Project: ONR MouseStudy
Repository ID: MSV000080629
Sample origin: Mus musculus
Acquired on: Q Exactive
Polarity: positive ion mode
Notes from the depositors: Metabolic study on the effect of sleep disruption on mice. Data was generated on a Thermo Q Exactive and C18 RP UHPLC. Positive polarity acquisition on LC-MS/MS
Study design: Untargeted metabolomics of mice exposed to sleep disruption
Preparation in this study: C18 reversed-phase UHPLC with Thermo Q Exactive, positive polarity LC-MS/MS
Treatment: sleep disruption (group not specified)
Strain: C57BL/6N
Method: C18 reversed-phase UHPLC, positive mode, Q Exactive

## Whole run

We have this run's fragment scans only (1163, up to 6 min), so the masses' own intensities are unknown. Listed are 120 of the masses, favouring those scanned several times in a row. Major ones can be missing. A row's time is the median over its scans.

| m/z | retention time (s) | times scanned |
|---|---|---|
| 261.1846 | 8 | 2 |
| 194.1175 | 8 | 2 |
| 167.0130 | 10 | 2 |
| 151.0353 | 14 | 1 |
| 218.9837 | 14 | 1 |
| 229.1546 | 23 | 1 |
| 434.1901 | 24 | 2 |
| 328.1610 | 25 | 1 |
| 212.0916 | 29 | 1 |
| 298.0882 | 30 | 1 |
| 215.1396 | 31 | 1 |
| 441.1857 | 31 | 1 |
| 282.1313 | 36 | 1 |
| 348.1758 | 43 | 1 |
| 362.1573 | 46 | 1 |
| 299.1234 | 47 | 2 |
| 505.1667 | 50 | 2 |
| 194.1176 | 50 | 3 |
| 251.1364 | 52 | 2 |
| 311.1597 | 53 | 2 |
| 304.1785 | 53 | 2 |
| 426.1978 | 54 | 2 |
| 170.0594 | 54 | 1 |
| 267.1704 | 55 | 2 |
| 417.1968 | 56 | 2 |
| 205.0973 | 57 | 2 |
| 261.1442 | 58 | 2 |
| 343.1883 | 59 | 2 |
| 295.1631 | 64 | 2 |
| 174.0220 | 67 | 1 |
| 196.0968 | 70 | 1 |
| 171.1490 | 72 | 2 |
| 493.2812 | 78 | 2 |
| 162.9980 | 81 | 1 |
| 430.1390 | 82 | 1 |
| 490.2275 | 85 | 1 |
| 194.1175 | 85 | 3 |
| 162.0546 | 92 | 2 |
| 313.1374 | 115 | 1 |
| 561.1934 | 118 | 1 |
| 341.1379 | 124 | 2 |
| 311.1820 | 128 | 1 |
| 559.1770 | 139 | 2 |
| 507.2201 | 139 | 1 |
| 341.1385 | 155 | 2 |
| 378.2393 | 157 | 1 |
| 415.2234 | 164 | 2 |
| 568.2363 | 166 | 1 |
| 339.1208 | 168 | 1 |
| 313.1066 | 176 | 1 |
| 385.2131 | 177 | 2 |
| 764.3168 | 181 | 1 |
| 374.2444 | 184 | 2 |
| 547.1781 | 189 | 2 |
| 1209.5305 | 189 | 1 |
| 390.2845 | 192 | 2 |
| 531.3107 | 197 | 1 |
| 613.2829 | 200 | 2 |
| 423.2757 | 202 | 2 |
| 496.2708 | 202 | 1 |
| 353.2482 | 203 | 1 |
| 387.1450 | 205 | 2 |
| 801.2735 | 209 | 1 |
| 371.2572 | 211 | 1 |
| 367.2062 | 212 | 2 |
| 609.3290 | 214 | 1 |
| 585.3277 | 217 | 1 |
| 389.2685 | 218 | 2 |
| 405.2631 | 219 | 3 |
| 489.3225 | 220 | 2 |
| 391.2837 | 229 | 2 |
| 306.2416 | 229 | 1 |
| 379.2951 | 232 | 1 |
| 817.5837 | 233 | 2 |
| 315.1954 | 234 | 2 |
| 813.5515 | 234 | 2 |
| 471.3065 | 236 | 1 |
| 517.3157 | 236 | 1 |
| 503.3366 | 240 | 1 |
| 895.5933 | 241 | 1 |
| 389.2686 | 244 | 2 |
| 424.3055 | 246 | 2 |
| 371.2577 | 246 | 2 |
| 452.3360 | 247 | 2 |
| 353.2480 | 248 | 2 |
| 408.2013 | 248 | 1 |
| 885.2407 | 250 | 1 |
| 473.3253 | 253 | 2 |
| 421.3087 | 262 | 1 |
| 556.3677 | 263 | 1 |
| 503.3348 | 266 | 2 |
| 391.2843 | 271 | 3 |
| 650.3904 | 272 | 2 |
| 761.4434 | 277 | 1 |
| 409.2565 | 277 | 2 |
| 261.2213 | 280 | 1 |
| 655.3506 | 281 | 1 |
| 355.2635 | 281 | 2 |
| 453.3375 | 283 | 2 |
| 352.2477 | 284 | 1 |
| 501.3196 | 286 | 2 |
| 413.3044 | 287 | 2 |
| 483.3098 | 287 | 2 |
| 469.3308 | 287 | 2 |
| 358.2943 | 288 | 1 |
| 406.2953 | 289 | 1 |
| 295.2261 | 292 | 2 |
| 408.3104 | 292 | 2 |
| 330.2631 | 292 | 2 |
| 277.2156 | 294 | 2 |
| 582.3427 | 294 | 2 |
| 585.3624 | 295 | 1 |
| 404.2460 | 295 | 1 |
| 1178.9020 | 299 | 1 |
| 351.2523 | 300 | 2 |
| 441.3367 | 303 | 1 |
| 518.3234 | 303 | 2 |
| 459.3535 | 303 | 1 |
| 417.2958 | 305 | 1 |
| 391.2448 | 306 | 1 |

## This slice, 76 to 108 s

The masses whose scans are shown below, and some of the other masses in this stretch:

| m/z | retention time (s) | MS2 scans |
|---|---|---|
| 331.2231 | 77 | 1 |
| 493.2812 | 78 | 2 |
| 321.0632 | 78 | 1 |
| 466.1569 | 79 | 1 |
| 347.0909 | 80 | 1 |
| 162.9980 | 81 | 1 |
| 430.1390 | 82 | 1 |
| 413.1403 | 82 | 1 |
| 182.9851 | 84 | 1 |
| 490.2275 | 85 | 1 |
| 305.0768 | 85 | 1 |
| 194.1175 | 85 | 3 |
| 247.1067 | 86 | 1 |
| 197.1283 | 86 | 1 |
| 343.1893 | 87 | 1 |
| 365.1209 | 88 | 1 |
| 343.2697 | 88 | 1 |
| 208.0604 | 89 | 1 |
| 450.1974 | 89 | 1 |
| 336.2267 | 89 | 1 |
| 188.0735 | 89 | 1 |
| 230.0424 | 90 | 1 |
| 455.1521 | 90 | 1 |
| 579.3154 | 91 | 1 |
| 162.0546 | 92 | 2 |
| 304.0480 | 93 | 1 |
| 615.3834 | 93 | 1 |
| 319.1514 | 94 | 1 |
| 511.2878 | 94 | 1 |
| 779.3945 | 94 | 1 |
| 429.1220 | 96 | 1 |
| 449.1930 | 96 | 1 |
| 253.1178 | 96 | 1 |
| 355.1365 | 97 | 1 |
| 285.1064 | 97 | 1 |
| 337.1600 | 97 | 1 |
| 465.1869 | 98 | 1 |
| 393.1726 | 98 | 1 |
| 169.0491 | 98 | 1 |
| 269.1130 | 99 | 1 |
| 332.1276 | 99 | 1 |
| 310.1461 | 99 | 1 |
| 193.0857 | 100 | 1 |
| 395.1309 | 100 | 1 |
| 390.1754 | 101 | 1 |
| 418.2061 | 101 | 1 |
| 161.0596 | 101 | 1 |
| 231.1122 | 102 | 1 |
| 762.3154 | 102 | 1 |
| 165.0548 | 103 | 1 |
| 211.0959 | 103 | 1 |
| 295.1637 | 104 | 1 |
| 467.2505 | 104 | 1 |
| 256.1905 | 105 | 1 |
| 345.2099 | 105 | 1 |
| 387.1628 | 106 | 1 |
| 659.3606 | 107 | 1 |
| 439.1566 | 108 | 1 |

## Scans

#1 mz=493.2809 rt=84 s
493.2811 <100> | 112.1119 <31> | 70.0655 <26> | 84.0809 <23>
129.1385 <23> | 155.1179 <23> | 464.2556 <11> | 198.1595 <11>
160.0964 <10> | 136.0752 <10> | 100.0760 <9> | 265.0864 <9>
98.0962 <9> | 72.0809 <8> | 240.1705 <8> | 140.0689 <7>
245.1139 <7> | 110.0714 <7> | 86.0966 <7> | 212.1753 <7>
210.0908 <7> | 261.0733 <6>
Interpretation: Tentatively O=C1C2c3cc(ccc3OC2c2ccc(O)cc2)C2CC(O)=NCCCN1CCCCNCCCN2 or a related isomer (C28H36N4O4, [M+H]+).
Peak formulas, by exact mass:
- m/z 70.0655 C4H8N+
- m/z 72.0809 C4H10N+
- m/z 84.0809 C5H10N+
- m/z 86.0966 C5H12N+
- m/z 98.0962 C6H12N+
- m/z 100.0760 C5H10NO+
- m/z 110.0714 C5H8N3+
- m/z 112.1119 C7H14N+
- m/z 129.1385 C7H17N2+
- m/z 136.0752 C8H10NO+
- m/z 140.0689 C5H8N4O+•
- m/z 155.1179 C8H15N2O+
- m/z 160.0964 C7H14NO3+
- m/z 198.1595 C10H20N3O+
- m/z 210.0908 C14H12NO+
- m/z 212.1753 C11H22N3O+
- m/z 240.1705 C12H22N3O2+
- m/z 261.0733 C12H11N3O4+•
- m/z 265.0864 C17H13O3+
- m/z 464.2556 C27H34N3O4+
- m/z 493.2811 C28H37N4O4+ (precursor)
Ranked candidates for C28H36N4O4 [M+H]+:
- O=C1C2c3cc(ccc3OC2c2ccc(O)cc2)C2CC(O)=NCCCN1CCCCNCCCN2 0.41
- O=C1CC2NCCCNCCCCN(CCCN1)C(=O)C=Cc1ccc(O)c(c1)Oc1ccc2cc1 0.09
- O=C1CC2NCCCNCCCCN(CCCN1)C(=O)C1c3c(cccc32)OC1c1ccc(O)cc1 0.06
- none of these 0.44

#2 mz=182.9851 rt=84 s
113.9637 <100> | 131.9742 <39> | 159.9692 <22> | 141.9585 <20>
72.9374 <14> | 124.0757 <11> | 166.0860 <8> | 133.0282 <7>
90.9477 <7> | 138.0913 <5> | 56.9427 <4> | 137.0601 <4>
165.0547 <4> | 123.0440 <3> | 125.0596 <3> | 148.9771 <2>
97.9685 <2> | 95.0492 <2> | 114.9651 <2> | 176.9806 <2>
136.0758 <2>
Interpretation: Likely inorganic or metal-containing ion.

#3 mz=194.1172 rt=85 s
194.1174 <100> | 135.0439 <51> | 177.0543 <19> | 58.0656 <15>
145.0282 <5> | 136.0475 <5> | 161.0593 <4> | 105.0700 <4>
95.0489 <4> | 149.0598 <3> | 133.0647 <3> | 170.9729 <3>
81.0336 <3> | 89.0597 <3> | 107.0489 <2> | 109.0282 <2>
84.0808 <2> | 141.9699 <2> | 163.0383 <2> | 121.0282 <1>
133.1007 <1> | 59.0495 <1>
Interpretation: Ion formula probably C11H16NO2+.
Peak formulas, by exact mass:
- m/z 58.0656 C3H8N+
- m/z 81.0336 C5H5O+
- m/z 84.0808 C5H10N+
- m/z 95.0489 C6H7O+
- m/z 105.0700 C8H9+
- m/z 107.0489 C7H7O+
- m/z 109.0282 C6H5O2+
- m/z 133.0647 C9H9O+
- m/z 135.0439 C8H7O2+
- m/z 149.0598 C9H9O2+
- m/z 194.1174 C11H16NO2+ (precursor)
Ranked candidates for C11H16NO2 [M]+:
- (4-carboxyphenyl)methyl-trimethylazanium, C[N+](C)(C)Cc1ccc(C(=O)O)cc1 0.16
- none of these 0.84

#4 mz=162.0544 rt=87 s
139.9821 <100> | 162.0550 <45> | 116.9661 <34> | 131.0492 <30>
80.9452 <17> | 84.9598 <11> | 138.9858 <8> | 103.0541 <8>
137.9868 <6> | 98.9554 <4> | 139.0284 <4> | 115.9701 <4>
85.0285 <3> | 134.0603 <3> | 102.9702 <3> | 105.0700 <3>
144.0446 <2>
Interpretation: Ion formula probably C9H8NO2+. Much of the strong signal is not assigned to this ion.

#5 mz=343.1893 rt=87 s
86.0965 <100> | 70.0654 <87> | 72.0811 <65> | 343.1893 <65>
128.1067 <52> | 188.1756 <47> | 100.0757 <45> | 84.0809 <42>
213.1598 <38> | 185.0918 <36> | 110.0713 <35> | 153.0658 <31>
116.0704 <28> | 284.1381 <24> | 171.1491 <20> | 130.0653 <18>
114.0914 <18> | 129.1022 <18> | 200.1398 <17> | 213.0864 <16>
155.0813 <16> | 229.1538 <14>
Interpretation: Ion formula probably C17H23N6O2+. The call may need more than this one scan.
Peak formulas, by exact mass:
- m/z 70.0654 C4H8N+
- m/z 72.0811 C4H10N+
- m/z 84.0809 C5H10N+
- m/z 86.0965 C5H12N+
- m/z 100.0757 C5H10NO+
- m/z 110.0713 C5H8N3+
- m/z 114.0914 C6H12NO+
- m/z 116.0704 C5H10NO2+
- m/z 128.1067 C7H14NO+
- m/z 129.1022 C6H13N2O+
- m/z 130.0653 C9H8N+
- m/z 153.0658 C7H9N2O2+
- m/z 155.0813 C7H11N2O2+
- m/z 171.1491 C9H19N2O+
- m/z 200.1398 C9H18N3O2+
- m/z 343.1893 C17H23N6O2+ (precursor)
Ranked candidates for C17H22N6O2 [M+H]+:
- NC(N)=NCCCC1NC(=O)C(Cc2c[nH]c3ccccc23)NC1=O 0.22
- none of these 0.78

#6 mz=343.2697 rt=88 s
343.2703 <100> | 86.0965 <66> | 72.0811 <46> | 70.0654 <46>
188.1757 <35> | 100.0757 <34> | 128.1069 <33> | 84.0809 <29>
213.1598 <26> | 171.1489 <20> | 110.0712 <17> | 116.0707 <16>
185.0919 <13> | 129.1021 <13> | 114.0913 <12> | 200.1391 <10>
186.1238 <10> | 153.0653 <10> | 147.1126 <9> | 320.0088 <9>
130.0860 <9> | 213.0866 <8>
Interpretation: Ion C17H35N4O3+, likely [M+H]+ of C17H34N4O3; structure open.
Peak formulas, by exact mass:
- m/z 70.0654 C4H8N+
- m/z 72.0811 C4H10N+
- m/z 84.0809 C5H10N+
- m/z 86.0965 C5H12N+
- m/z 100.0757 C5H10NO+
- m/z 110.0712 C5H8N3+
- m/z 114.0913 C6H12NO+
- m/z 116.0707 C5H10NO2+
- m/z 128.1069 C7H14NO+
- m/z 129.1021 C6H13N2O+
- m/z 130.0860 C6H12NO2+
- m/z 147.1126 C6H15N2O2+
- m/z 153.0653 C7H9N2O2+
- m/z 171.1489 C9H19N2O+
- m/z 185.0919 C8H13N2O3+
- m/z 186.1238 C8H16N3O2+
- m/z 188.1757 C9H22N3O+
- m/z 200.1391 C9H18N3O2+
- m/z 213.1598 C11H21N2O2+
- m/z 343.2703 C17H35N4O3+ (precursor)

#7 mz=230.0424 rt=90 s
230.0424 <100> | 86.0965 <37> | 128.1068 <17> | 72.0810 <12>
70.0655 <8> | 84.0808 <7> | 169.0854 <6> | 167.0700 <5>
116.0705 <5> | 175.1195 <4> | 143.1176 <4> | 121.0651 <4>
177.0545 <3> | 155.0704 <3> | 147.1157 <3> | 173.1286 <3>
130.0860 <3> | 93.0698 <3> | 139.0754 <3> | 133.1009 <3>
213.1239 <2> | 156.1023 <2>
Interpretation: Composition C10H9NNaO4+; not identified further. Another ion of the same compound would help confirm this.

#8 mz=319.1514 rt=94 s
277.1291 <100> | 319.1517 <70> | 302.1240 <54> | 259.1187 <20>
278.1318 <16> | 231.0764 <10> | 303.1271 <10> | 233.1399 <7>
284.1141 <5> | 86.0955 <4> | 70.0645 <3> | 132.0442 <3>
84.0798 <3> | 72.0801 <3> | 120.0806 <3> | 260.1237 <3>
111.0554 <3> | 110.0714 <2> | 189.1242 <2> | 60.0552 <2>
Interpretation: Ion formula probably C14H19N6O3+. A better scan would help confirm this.
Peak formulas, by exact mass:
- m/z 231.0764 C12H11N2O3+
- m/z 233.1399 C12H17N4O+
- m/z 259.1187 C13H15N4O2+
- m/z 277.1291 C13H17N4O3+
- m/z 284.1141 C14H14N5O2+
- m/z 302.1240 C14H16N5O3+
- m/z 319.1517 C14H19N6O3+ (precursor)

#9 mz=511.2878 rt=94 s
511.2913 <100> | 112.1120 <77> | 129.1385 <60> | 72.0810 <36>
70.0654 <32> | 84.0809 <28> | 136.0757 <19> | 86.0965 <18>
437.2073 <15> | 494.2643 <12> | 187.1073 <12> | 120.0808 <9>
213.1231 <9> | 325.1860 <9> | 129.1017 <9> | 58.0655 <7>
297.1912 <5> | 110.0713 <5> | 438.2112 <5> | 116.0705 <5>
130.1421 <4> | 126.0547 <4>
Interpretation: Ion formula probably C28H39N4O5+.
Peak formulas, by exact mass:
- m/z 58.0655 C3H8N+
- m/z 70.0654 C4H8N+
- m/z 72.0810 C4H10N+
- m/z 84.0809 C5H10N+
- m/z 86.0965 C5H12N+
- m/z 110.0713 C5H8N3+
- m/z 112.1120 C7H14N+
- m/z 116.0705 C5H10NO2+
- m/z 120.0808 C8H10N+
- m/z 126.0547 C6H8NO2+
- m/z 129.1017 C6H13N2O+
- m/z 129.1385 C7H17N2+
- m/z 136.0757 C8H10NO+
- m/z 187.1073 C8H15N2O3+
- m/z 213.1231 C10H17N2O3+
- m/z 297.1912 C14H25N4O3+
- m/z 325.1860 C15H25N4O4+
- m/z 437.2073 C25H29N2O5+
- m/z 494.2643 C28H36N3O5+
- m/z 511.2913 C28H39N4O5+ (precursor)

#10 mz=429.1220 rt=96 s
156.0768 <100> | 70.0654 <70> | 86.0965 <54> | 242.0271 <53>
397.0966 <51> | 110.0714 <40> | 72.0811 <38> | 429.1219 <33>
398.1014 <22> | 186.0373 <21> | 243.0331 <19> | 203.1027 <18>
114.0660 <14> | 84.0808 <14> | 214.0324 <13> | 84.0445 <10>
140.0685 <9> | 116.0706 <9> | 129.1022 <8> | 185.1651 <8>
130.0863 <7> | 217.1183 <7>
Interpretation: Neutral losses: CH4O to 397.0966. Low-mass fragments fit 130.0863 C6H12NO2+, 129.1022 C6H13N2O+, 116.0706 C5H10NO2+, 114.0660 C4H8N3O+, 86.0965 C5H12N+, 84.0808 C5H10N+, 84.0445 C4H6NO+, 72.0811 C4H10N+, 70.0654 C4H8N+. Possible markers: 86.0965 (leucine or isoleucine immonium), 70.0654 (proline immonium). Formula candidates: C20H21N4O5S+ 0.21.

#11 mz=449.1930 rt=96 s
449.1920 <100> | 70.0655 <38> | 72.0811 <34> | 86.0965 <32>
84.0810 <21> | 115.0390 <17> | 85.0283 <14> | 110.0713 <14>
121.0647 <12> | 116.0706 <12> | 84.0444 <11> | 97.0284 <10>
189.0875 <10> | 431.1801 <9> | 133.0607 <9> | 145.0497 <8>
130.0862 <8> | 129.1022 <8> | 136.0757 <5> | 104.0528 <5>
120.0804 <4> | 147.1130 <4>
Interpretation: Low-mass fragments fit 147.1130 C6H15N2O2+, 120.0804 C8H10N+, 116.0706 C5H10NO2+, 115.0390 C5H7O3+, 86.0965 C5H12N+, 85.0283 C4H5O2+, 84.0810 C5H10N+, 84.0444 C4H6NO+, 72.0811 C4H10N+, 70.0655 C4H8N+. Possible markers: 86.0965 (leucine or isoleucine immonium), 84.0810 (lysine or pipecolate immonium), 84.0444 (glutamate or glutamine fragment). Formula candidates: C23H25N6O4+ 0.39; C22H29N2O8+ 0.23.

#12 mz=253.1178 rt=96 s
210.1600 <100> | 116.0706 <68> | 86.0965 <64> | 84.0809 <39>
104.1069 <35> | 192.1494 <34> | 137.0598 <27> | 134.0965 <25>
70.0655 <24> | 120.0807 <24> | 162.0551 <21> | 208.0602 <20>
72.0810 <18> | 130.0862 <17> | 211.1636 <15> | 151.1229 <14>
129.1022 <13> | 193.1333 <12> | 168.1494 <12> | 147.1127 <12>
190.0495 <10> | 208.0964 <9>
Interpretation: Composition C12H17N2O4+; not identified further.
Peak formulas, by exact mass:
- m/z 70.0655 C4H8N+
- m/z 72.0810 C4H10N+
- m/z 84.0809 C5H10N+
- m/z 86.0965 C5H12N+
- m/z 116.0706 C5H10NO2+
- m/z 120.0807 C8H10N+
- m/z 129.1022 C6H13N2O+
- m/z 130.0862 C6H12NO2+
- m/z 134.0965 C9H12N+
- m/z 137.0598 C8H9O2+
- m/z 151.1229 C9H15N2+
- m/z 162.0551 C9H8NO2+
- m/z 190.0495 C10H8NO3+
- m/z 208.0602 C10H10NO4+
- m/z 208.0964 C11H14NO3+

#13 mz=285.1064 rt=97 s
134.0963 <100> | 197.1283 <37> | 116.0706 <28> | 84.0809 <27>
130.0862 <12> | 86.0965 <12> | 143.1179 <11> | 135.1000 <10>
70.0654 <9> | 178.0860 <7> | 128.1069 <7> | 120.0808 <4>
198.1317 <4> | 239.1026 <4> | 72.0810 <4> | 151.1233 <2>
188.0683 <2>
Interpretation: Low-mass fragments fit 143.1179 C7H15N2O+, 134.0963 C9H12N+, 116.0706 C5H10NO2+, 86.0965 C5H12N+, 84.0809 C5H10N+, 70.0654 C4H8N+. Possible markers: 84.0809 (lysine or pipecolate immonium). Formula candidates: C12H17N2O6+ 0.48.

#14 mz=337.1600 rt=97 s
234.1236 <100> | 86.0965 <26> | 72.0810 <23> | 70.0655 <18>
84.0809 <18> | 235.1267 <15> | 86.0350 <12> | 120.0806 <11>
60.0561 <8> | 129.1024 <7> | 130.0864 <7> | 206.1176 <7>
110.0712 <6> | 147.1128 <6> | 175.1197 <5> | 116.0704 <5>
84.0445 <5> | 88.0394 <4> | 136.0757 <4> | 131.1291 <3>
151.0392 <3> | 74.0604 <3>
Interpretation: Likely metal adduct ion.

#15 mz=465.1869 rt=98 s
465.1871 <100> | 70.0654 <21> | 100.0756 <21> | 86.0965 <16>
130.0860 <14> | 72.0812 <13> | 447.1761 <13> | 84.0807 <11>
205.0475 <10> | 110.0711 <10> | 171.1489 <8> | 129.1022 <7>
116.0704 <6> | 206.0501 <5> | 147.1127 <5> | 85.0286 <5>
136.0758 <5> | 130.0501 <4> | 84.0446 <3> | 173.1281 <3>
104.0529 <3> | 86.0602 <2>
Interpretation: Neutral losses: H2O to 447.1761. Low-mass fragments fit 147.1127 C6H15N2O2+, 136.0758 C8H10NO+, 130.0501 C5H8NO3+, 116.0704 C5H10NO2+, 110.0711 C5H8N3+, 86.0965 C5H12N+, 86.0602 C4H8NO+, 85.0286 C4H5O2+, 84.0807 C5H10N+, 84.0446 C4H6NO+, 72.0812 C4H10N+, 70.0654 C4H8N+. Possible markers: 136.0758 (tyrosine immonium), 110.0711 (histidine immonium), 86.0965 (leucine or isoleucine immonium). Formula candidates: C23H33N2O4S2+ 0.27; C23H25N6O5+ 0.09.

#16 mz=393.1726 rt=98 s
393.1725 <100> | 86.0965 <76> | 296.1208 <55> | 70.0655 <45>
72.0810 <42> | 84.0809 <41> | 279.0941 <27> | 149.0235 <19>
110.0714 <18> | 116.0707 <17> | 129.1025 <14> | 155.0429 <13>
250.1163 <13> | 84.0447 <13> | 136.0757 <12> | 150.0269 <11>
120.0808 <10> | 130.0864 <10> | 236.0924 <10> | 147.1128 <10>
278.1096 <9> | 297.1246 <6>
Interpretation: Ion formula probably C16H26N4NaO6+.
Peak formulas, by exact mass:
- m/z 70.0655 C4H8N+
- m/z 72.0810 C4H10N+
- m/z 84.0447 C4H6NO+
- m/z 84.0809 C5H10N+
- m/z 86.0965 C5H12N+
- m/z 110.0714 C5H8N3+
- m/z 116.0707 C5H10NO2+
- m/z 120.0808 C8H10N+
- m/z 129.1025 C6H13N2O+
- m/z 130.0864 C6H12NO2+
- m/z 136.0757 C8H10NO+
- m/z 147.1128 C6H15N2O2+
- m/z 149.0235 C8H5O3+
- m/z 150.0269 C4H5N3NaO2+
- m/z 155.0429 C4H8N2NaO3+
- m/z 236.0924 C12H14NO4+
- m/z 250.1163 C10H17N3NaO3+
- m/z 278.1096 C11H17N3NaO4+
- m/z 279.0941 C11H16N2NaO5+
- m/z 296.1208 C11H19N3NaO5+
- m/z 393.1725 C16H26N4NaO6+ (precursor)

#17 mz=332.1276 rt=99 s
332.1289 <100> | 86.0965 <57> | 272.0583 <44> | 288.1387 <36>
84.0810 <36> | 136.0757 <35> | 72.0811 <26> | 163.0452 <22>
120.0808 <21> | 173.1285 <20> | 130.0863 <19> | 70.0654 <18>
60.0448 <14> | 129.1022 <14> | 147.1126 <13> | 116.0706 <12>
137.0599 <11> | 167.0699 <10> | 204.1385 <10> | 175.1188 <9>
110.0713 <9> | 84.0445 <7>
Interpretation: Neutral losses: CO2 to 288.1387. Low-mass fragments fit 147.1126 C6H15N2O2+, 136.0757 C8H10NO+, 130.0863 C6H12NO2+, 120.0808 C8H10N+, 116.0706 C5H10NO2+, 86.0965 C5H12N+, 84.0810 C5H10N+, 84.0445 C4H6NO+, 72.0811 C4H10N+, 70.0654 C4H8N+, 60.0448 C2H6NO+. Possible markers: 136.0757 (tyrosine immonium), 120.0808 (phenylalanine immonium), 86.0965 (leucine or isoleucine immonium). Formula candidates: C13H22N3O5S+ 0.40.

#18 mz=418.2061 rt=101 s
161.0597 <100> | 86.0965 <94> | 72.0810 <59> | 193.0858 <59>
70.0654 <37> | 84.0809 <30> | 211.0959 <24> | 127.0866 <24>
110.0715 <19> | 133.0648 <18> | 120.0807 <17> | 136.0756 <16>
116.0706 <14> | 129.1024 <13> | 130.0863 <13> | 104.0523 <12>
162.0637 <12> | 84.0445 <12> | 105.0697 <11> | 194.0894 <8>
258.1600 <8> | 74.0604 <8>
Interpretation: Composition C19H32NO9+; not identified further. Likely class: Organooxygen compounds. A better scan would help confirm this.
Peak formulas, by exact mass:
- m/z 105.0697 C8H9+
- m/z 133.0648 C9H9O+
- m/z 161.0597 C10H9O2+
- m/z 193.0858 C11H13O3+
- m/z 211.0959 C11H15O4+

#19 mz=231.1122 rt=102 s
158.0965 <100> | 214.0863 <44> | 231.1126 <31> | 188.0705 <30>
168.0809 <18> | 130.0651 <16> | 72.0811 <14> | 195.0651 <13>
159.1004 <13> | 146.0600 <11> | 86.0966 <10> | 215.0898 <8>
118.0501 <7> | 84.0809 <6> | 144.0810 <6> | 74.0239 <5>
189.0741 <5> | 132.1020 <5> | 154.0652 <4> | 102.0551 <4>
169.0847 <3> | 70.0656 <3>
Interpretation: Level 3: C13H14N2O2 | [M+H]+ | Tetrahydroharman-3-carboxylic acid or isomer | CC1NC(C(=O)O)Cc2c1[nH]c1ccccc21. Belongs to Alkaloids and derivatives > Harmala alkaloids.
Peak formulas, by exact mass:
- m/z 74.0239 C2H4NO2+
- m/z 102.0551 C4H8NO2+
- m/z 130.0651 C9H8N+
- m/z 144.0810 C10H10N+
- m/z 146.0600 C9H8NO+
- m/z 154.0652 C11H8N+
- m/z 158.0965 C11H12N+
- m/z 168.0809 C12H10N+
- m/z 188.0705 C11H10NO2+
- m/z 214.0863 C13H12NO2+
- m/z 231.1126 C13H15N2O2+ (precursor)

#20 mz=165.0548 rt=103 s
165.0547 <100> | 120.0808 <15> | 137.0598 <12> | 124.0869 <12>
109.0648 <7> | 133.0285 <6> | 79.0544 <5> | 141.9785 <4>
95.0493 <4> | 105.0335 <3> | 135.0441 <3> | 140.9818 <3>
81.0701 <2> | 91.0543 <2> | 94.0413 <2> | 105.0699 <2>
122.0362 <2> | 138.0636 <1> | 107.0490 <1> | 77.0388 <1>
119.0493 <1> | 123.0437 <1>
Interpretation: Neutral losses: CO to 137.0598, CH4O to 133.0285, C2H4O2 to 105.0335, C3H2O3 to 79.0544. Low-mass fragments fit 109.0648 C7H9O+, 105.0699 C8H9+, 95.0493 C6H7O+, 91.0543 C7H7+, 79.0544 C6H7+, 77.0388 C6H5+. Possible markers: 91.0543 (benzyl or tropylium).

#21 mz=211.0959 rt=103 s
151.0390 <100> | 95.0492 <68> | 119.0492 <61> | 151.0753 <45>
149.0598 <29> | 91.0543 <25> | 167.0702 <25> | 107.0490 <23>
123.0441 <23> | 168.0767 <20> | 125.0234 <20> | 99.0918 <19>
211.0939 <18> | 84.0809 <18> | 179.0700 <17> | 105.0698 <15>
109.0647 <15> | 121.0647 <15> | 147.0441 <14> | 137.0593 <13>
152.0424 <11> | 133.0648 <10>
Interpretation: Neutral losses: CH4O to 179.0700, C2H4O2 to 151.0753. Low-mass fragments fit 168.0767 C7H10N3O2+, 125.0234 C6H5O3+, 123.0441 C7H7O2+, 105.0698 C8H9+, 99.0918 C5H11N2+, 95.0492 C6H7O+, 91.0543 C7H7+. Possible markers: 91.0543 (benzyl or tropylium).

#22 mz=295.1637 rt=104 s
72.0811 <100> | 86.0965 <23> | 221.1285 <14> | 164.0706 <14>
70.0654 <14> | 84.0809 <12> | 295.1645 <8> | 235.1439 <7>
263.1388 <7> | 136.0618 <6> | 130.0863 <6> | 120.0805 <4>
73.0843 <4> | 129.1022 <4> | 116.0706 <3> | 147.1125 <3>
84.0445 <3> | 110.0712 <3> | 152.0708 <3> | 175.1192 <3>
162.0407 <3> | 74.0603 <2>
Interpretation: Tentatively H-Leu-Tyr-OH, CC(C)CC(N)C(=O)NC(Cc1ccc(O)cc1)C(=O)O or a related isomer (C15H22N2O4, [M+H]+). A better scan would help confirm this.
Peak formulas, by exact mass:
- m/z 70.0654 C4H8N+
- m/z 72.0811 C4H10N+
- m/z 84.0809 C5H10N+
- m/z 86.0965 C5H12N+
- m/z 120.0805 C8H10N+
- m/z 130.0863 C6H12NO2+
- m/z 164.0706 C9H10NO2+
- m/z 221.1285 C12H17N2O2+
- m/z 235.1439 C13H19N2O2+
- m/z 263.1388 C14H19N2O3+
- m/z 295.1645 C15H23N2O4+ (precursor)
Ranked candidates for C15H22N2O4 [M+H]+:
- H-Leu-Tyr-OH, CC(C)CC(N)C(=O)NC(Cc1ccc(O)cc1)C(=O)O 0.07
- Ile-Tyr, CCC(C)C(N)C(=O)NC(Cc1ccc(O)cc1)C(=O)O 0.03
- none of these 0.90

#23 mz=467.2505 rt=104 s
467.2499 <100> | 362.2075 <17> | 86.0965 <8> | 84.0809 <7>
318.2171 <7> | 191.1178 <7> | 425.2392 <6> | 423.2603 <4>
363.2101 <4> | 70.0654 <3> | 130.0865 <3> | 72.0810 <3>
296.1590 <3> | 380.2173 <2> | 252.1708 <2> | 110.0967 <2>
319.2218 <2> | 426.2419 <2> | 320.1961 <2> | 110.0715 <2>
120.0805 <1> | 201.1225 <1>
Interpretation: Ion formula probably C22H35N4O7+.
Peak formulas, by exact mass:
- m/z 70.0654 C4H8N+
- m/z 72.0810 C4H10N+
- m/z 84.0809 C5H10N+
- m/z 86.0965 C5H12N+
- m/z 110.0715 C5H8N3+
- m/z 110.0967 C7H12N+
- m/z 120.0805 C8H10N+
- m/z 130.0865 C6H12NO2+
- m/z 191.1178 C11H15N2O+
- m/z 201.1225 C9H17N2O3+
- m/z 252.1708 C13H22N3O2+
- m/z 296.1590 C14H22N3O4+
- m/z 318.2171 C18H28N3O2+
- m/z 320.1961 C17H26N3O3+
- m/z 362.2075 C19H28N3O4+
- m/z 380.2173 C19H30N3O5+
- m/z 423.2603 C21H35N4O5+
- m/z 425.2392 C20H33N4O6+
- m/z 467.2499 C22H35N4O7+ (precursor)

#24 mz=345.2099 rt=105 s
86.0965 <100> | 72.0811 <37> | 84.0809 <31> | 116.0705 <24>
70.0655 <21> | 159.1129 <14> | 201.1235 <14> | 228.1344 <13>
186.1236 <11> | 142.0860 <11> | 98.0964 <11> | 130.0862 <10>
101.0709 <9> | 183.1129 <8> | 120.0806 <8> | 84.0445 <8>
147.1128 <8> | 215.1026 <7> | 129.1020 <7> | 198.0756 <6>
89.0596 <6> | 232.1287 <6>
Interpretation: Low-mass fragments fit 159.1129 C7H15N2O2+, 147.1128 C6H15N2O2+, 120.0806 C8H10N+, 116.0705 C5H10NO2+, 101.0709 C4H9N2O+, 98.0964 C6H12N+, 89.0596 C4H9O2+, 86.0965 C5H12N+, 84.0809 C5H10N+, 84.0445 C4H6NO+, 72.0811 C4H10N+, 70.0655 C4H8N+. Possible markers: 86.0965 (leucine or isoleucine immonium), 84.0809 (lysine or pipecolate immonium), 70.0655 (proline immonium).

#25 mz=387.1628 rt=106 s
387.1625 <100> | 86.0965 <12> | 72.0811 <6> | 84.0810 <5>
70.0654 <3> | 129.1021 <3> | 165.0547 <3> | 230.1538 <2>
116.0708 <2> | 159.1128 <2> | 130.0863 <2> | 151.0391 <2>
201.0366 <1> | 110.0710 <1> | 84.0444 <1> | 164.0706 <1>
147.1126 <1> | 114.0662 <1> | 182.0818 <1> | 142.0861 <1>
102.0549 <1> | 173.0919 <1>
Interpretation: Low-mass fragments fit 173.0919 C7H13N2O3+, 147.1126 C6H15N2O2+, 130.0863 C6H12NO2+, 116.0708 C5H10NO2+, 114.0662 C4H8N3O+, 110.0710 C5H8N3+, 102.0549 C4H8NO2+, 86.0965 C5H12N+, 84.0810 C5H10N+, 84.0444 C4H6NO+, 72.0811 C4H10N+, 70.0654 C4H8N+. Possible markers: 86.0965 (leucine or isoleucine immonium), 84.0810 (lysine or pipecolate immonium), 70.0654 (proline immonium). Formula candidates: C14H23N6O7+ 0.08.

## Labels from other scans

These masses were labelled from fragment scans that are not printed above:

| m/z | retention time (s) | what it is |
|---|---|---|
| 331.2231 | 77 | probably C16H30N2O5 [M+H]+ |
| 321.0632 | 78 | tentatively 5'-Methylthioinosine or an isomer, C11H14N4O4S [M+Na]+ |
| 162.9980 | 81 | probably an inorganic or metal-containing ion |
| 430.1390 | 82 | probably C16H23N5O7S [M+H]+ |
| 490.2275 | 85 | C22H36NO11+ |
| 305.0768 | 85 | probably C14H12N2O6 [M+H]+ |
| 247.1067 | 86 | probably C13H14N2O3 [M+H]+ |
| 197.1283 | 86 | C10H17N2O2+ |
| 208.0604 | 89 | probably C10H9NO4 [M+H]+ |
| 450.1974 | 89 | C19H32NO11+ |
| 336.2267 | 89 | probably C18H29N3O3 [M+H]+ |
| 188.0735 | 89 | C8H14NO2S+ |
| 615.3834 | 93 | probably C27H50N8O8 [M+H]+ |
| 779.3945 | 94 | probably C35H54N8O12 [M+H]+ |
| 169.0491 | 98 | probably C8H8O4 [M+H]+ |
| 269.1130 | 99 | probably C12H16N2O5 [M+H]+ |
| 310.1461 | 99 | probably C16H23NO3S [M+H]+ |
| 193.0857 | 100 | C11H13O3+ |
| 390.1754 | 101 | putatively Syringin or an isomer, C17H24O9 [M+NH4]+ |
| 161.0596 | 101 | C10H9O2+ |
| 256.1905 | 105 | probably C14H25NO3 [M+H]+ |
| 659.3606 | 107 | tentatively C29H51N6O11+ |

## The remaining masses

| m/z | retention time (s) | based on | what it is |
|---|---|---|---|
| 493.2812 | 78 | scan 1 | tentatively O=C1C2c3cc(ccc3OC2c2ccc(O)cc2)C2CC(O)=NCCCN1CCCCNCCCN2 or an isomer, C28H36N4O4 [M+H]+ |
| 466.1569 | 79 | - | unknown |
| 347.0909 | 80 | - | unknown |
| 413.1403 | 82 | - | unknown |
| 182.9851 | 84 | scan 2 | probably an inorganic or metal-containing ion |
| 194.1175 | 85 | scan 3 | tentatively C11H16NO2+ |
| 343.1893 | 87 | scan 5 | tentatively C17H23N6O2+ |
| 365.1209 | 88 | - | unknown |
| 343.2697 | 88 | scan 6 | probably C17H34N4O3 [M+H]+ |
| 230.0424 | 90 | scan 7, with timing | probably [M+Na]+ of the molecule that gives 208.0604 (C10H9NO4) |
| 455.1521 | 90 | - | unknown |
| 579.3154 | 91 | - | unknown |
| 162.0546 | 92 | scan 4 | tentatively C9H8NO2+ (the spectrum may be mixed) |
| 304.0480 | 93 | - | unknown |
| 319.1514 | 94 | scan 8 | tentatively C14H19N6O3+ |
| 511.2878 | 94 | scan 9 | tentatively C28H39N4O5+ |
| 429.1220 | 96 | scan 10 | unknown |
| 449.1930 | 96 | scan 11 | unknown |
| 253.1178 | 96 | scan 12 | C12H17N2O4+ |
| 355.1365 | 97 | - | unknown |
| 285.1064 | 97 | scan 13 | unknown |
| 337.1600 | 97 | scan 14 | probably a metal adduct ion |
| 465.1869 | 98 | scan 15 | unknown |
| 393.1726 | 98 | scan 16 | tentatively C16H26N4NaO6+ |
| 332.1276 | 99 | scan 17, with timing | probably [M+Na]+ of the molecule that gives 310.1461 (C16H23NO3S) |
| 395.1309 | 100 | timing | probably [M+Na]+ of the molecule that gives 390.1754 (putatively Syringin or an isomer) |
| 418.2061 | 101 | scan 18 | probably C19H32NO9+ |
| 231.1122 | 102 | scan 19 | tentatively Tetrahydroharman-3-carboxylic acid or an isomer, C13H14N2O2 [M+H]+ |
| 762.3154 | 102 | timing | probably [2M+NH4]+ of the molecule that gives 390.1754 (putatively Syringin or an isomer) |
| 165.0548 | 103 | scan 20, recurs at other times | unknown (perhaps background, or a peak's tail) |
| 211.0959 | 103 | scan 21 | unknown |
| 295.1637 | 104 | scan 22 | tentatively H-Leu-Tyr-OH or an isomer, C15H22N2O4 [M+H]+ |
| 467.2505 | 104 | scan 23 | tentatively C22H35N4O7+ |
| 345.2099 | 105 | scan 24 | unknown |
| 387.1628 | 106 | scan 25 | unknown |
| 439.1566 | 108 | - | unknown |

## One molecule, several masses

- At 89 s, 2 masses probably come from one molecule, C10H9NO4: 208.0604 [M+H]+ and 230.0424 [M+Na]+.
- At 99 s, 2 masses probably come from one molecule, C16H23NO3S: 310.1461 [M+H]+ and 332.1276 [M+Na]+.
- At 101 s, 3 masses probably come from one molecule, putatively Syringin or an isomer (C17H24O9): 390.1754 [M+NH4]+, 395.1309 [M+Na]+ and 762.3154 [2M+NH4]+.